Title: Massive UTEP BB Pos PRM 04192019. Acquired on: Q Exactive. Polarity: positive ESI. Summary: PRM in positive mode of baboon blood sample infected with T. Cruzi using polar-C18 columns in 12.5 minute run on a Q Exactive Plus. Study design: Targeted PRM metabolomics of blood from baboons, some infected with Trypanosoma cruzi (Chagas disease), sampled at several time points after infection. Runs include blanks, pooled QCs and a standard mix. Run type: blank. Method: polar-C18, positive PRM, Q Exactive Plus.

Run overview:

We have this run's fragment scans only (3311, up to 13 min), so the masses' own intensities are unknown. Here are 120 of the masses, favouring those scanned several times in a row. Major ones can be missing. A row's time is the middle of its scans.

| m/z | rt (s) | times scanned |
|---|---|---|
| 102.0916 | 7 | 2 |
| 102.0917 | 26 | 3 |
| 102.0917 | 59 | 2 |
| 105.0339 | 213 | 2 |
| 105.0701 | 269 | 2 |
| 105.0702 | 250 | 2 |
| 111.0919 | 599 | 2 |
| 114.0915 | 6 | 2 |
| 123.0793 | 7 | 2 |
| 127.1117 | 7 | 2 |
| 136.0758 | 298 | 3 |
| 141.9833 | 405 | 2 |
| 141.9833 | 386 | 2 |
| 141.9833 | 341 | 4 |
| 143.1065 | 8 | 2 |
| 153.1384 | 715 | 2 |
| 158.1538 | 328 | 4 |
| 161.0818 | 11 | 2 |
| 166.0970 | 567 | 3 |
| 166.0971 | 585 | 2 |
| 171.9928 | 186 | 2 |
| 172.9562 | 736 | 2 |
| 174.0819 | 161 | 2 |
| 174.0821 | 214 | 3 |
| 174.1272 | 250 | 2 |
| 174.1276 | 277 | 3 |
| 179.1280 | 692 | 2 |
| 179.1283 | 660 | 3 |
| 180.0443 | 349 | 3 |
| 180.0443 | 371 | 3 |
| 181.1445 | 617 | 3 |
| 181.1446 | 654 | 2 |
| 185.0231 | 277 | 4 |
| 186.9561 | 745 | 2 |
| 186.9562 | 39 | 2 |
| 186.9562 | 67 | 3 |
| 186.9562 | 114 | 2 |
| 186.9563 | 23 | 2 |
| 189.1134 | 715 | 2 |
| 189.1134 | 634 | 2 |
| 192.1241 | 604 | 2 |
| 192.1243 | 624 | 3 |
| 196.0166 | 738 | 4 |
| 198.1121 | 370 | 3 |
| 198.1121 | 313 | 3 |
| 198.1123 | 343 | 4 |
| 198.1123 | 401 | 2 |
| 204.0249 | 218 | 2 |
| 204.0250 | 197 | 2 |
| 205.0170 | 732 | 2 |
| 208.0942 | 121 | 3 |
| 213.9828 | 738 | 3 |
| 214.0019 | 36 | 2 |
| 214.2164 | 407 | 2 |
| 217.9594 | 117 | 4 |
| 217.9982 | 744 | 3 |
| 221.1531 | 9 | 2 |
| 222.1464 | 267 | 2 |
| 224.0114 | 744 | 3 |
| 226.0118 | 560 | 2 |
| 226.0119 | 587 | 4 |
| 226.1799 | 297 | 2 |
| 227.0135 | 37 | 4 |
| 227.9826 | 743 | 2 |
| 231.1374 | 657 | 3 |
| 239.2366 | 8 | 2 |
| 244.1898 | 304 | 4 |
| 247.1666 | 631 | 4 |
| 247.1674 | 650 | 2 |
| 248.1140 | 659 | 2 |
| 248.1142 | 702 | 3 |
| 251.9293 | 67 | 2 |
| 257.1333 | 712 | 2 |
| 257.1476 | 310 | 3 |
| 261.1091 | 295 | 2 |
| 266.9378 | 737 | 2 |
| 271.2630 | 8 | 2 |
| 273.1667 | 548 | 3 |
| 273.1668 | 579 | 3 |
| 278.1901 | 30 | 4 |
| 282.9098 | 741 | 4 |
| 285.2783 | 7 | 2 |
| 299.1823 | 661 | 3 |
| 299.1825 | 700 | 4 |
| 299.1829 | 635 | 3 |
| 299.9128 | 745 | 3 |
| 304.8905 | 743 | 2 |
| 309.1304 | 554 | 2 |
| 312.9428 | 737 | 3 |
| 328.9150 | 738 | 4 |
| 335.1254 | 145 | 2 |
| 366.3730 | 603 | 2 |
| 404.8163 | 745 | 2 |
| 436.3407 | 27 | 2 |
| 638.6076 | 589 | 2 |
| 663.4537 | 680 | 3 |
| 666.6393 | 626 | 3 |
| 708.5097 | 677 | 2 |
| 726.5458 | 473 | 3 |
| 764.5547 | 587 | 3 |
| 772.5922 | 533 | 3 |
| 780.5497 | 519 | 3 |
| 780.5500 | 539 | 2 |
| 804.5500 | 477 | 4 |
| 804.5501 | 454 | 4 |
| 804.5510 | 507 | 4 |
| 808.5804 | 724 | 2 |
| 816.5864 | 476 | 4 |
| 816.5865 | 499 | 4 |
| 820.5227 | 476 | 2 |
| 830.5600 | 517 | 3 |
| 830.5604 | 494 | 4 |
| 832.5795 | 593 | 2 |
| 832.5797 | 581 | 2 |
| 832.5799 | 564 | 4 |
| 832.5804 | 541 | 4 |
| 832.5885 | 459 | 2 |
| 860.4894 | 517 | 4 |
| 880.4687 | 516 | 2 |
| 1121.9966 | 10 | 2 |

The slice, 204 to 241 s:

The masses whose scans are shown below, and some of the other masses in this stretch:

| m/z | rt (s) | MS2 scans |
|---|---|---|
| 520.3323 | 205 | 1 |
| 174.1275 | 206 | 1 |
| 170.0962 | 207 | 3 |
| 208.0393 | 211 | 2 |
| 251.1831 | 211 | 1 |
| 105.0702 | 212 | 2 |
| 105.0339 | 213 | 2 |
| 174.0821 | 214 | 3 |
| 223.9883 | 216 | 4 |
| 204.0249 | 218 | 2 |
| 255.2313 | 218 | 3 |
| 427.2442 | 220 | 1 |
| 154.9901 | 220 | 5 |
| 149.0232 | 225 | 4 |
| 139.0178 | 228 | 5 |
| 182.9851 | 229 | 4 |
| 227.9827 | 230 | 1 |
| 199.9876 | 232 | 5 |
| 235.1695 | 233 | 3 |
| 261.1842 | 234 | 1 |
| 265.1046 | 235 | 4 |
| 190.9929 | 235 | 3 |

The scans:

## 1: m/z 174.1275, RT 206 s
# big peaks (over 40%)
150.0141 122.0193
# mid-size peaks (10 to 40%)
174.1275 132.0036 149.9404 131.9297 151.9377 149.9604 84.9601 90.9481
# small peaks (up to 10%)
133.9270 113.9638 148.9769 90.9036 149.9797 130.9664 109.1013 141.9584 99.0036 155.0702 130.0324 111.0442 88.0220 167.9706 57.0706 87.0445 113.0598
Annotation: Ion formula probably C12H16N+. The call may need more than this one scan.

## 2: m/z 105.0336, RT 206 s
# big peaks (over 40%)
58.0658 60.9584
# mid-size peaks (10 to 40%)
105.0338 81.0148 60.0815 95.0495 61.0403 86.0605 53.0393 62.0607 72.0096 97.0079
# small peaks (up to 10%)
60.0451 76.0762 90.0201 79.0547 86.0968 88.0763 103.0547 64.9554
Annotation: Ion formula probably C7H5O+. May be an in-source fragment.

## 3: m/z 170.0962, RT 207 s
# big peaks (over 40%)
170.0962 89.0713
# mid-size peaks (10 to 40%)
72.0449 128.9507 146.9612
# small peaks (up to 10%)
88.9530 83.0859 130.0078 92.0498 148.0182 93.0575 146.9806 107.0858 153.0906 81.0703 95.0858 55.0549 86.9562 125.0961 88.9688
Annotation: Ion formula probably C12H12N+. Much of the strong signal is not assigned to this ion.

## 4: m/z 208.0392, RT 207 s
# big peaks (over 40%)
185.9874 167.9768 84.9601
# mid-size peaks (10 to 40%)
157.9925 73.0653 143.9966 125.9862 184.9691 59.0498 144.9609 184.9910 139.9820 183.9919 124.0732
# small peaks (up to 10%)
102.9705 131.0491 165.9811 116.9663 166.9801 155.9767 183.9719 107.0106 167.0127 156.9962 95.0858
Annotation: Small ions: 73.0653 C4H9O+, 59.0498 C3H7O+. Formula: undetermined. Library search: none.

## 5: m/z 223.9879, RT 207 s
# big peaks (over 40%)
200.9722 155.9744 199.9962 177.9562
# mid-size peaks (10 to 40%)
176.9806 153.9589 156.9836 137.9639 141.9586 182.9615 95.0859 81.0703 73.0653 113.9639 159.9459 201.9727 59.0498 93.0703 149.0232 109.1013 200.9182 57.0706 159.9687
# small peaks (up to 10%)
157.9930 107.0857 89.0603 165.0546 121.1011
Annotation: Likely inorganic or metal-containing ion.

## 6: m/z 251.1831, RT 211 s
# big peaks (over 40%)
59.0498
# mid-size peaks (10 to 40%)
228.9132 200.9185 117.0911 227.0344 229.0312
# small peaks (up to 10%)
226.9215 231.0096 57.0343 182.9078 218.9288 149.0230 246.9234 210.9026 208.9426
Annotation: Tentatively Tetrapropylene glycol, CC(O)COC(C)COC(C)COC(C)CO (C12H26O5, [M+H]+).
Fragment ions:
  117.0911: C6H13O2+
  59.0498: C3H7O+
  57.0343: C3H5O+
Structure candidates for C12H26O5 [M+H]+, most likely first:
  Tetrapropylene glycol, CC(O)COC(C)COC(C)COC(C)CO (51%)
  CC(O)COC(C)COCC(C)OCC(C)O (5%)
  CC(O)COCC(C)OC(C)COCC(C)O (3%)
  something else (41%)

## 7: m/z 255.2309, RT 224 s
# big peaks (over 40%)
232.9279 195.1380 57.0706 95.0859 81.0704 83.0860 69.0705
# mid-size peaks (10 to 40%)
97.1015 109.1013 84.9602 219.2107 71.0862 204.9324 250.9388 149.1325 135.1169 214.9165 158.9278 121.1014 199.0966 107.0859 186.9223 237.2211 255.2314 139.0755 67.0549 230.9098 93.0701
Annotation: The ion is C16H31O2+.
Fragment ions:
  255.2314: C16H31O2+ precursor
  237.2211: C16H29O+
  219.2107: C16H27+
  135.1169: C10H15+
  121.1014: C9H13+
  109.1013: C8H13+
  107.0859: C8H11+
  97.1015: C7H13+
  95.0859: C7H11+
  93.0701: C7H9+
  83.0860: C6H11+
  81.0704: C6H9+
  71.0862: C5H11+
  69.0705: C5H9+
  67.0549: C5H7+
  57.0706: C4H9+

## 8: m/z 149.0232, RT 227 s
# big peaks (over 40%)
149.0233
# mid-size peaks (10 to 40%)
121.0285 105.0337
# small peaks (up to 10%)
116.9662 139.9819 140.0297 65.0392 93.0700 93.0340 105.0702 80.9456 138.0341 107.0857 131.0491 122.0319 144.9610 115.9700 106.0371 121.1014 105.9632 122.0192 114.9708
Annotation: The ion is C8H5O3+.
Fragment ions:
  149.0233: C8H5O3+ precursor
  121.0285: C7H5O2+
  105.0337: C7H5O+
  93.0340: C6H5O+
  65.0392: C5H5+

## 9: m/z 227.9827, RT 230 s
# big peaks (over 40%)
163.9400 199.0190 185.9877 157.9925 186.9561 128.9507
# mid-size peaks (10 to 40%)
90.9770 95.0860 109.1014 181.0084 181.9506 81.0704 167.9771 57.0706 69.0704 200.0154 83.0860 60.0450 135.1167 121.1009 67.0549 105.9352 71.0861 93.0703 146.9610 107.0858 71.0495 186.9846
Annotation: Small ions: 60.0450 C2H6NO+. Formula: undetermined. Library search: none.

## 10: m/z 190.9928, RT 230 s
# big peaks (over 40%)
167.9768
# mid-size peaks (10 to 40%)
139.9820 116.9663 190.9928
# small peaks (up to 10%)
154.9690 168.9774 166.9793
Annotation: Likely inorganic or metal-containing ion.

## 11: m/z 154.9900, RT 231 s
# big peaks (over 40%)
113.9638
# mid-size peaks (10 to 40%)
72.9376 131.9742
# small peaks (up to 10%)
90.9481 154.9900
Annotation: Likely inorganic or metal-containing ion.

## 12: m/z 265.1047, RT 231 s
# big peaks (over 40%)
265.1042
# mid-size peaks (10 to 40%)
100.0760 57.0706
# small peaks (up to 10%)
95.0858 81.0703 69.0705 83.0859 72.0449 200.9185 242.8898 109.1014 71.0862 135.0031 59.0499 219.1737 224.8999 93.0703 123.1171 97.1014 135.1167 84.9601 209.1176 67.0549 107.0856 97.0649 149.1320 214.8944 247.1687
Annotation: Ion formula probably C12H18NaO5+. This scan alone may not settle the call.

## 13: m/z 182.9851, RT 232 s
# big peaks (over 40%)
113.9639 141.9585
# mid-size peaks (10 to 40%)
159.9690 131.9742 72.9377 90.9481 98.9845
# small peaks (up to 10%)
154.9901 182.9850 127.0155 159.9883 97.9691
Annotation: Likely inorganic or metal-containing ion.

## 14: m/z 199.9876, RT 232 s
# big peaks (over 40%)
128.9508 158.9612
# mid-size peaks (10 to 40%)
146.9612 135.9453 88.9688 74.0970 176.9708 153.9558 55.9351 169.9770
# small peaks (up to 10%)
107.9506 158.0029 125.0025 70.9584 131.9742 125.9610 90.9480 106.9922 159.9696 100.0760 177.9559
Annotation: Likely inorganic or metal-containing ion.

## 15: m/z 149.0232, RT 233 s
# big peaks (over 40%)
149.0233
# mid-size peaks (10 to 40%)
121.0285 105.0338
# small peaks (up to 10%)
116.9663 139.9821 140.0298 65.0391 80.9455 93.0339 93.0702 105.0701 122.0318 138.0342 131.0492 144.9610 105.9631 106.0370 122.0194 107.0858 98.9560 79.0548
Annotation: The ion is C8H5O3+.
Fragment ions:
  149.0233: C8H5O3+ precursor
  121.0285: C7H5O2+
  105.0338: C7H5O+
  93.0339: C6H5O+
  65.0391: C5H5+

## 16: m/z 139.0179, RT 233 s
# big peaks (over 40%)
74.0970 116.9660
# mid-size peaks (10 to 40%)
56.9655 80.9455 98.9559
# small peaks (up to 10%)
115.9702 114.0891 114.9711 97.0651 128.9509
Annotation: Likely inorganic or metal-containing ion. This scan alone may not settle the call.

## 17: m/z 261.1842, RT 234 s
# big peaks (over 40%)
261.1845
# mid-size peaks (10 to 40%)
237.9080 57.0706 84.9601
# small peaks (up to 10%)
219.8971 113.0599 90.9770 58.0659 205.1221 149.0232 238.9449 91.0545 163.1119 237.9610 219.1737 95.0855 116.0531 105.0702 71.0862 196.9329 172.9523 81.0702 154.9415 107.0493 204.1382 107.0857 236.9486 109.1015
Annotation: Precursor loses C4H8 to 205.1221. Small ions: 105.0702 C8H9+, 95.0855 C7H11+, 91.0545 C7H7+, 71.0862 C5H11+, 58.0659 C3H8N+, 57.0706 C4H9+. Formula: undetermined. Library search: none.

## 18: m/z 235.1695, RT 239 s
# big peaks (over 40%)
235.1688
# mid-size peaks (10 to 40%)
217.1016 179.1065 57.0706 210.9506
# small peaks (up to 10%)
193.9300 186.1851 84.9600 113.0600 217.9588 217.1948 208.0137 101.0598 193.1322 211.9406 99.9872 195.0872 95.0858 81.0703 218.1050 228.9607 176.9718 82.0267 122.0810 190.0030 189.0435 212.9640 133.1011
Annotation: C15H23O2+; most likely C15H22O2 as [M+H]+. No structure assigned.

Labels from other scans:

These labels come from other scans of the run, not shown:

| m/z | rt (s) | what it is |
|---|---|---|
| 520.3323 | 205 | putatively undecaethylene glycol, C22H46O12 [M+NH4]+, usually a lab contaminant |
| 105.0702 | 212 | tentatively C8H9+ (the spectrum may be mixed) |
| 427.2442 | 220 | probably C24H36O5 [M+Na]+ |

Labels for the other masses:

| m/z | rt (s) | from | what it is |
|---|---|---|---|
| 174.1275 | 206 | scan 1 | tentatively C12H16N+ |
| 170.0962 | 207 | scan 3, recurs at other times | tentatively C12H12N+ (the spectrum may be mixed) (perhaps background, or a peak's tail) |
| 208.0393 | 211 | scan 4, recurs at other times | not assigned (perhaps background, or a peak's tail) |
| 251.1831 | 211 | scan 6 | tentatively Tetrapropylene glycol, C12H26O5 [M+H]+, usually a lab contaminant |
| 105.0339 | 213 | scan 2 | tentatively C7H5O+ |
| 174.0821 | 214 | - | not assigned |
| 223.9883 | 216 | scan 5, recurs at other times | probably an inorganic or metal-containing ion (perhaps background, or a peak's tail) |
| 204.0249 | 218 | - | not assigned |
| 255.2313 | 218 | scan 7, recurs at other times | C16H31O2+ (perhaps background, or a peak's tail) |
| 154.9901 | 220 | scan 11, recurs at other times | probably an inorganic or metal-containing ion (perhaps background, or a peak's tail) |
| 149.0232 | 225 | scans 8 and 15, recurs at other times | C8H5O3+ (perhaps background, or a peak's tail) |
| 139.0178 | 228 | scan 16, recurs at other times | probably an inorganic or metal-containing ion (perhaps background, or a peak's tail) |
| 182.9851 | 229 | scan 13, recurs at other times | probably an inorganic or metal-containing ion (perhaps background, or a peak's tail) |
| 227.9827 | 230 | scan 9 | not assigned |
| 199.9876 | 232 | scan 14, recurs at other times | probably an inorganic or metal-containing ion (perhaps background, or a peak's tail) |
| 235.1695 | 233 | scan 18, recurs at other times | probably C15H22O2 [M+H]+ (perhaps background, or a peak's tail) |
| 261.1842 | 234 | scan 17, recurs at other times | not assigned (perhaps background, or a peak's tail) |
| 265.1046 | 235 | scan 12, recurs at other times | tentatively C12H18NaO5+ (perhaps background, or a peak's tail) |
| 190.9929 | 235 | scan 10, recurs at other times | probably an inorganic or metal-containing ion (perhaps background, or a peak's tail) |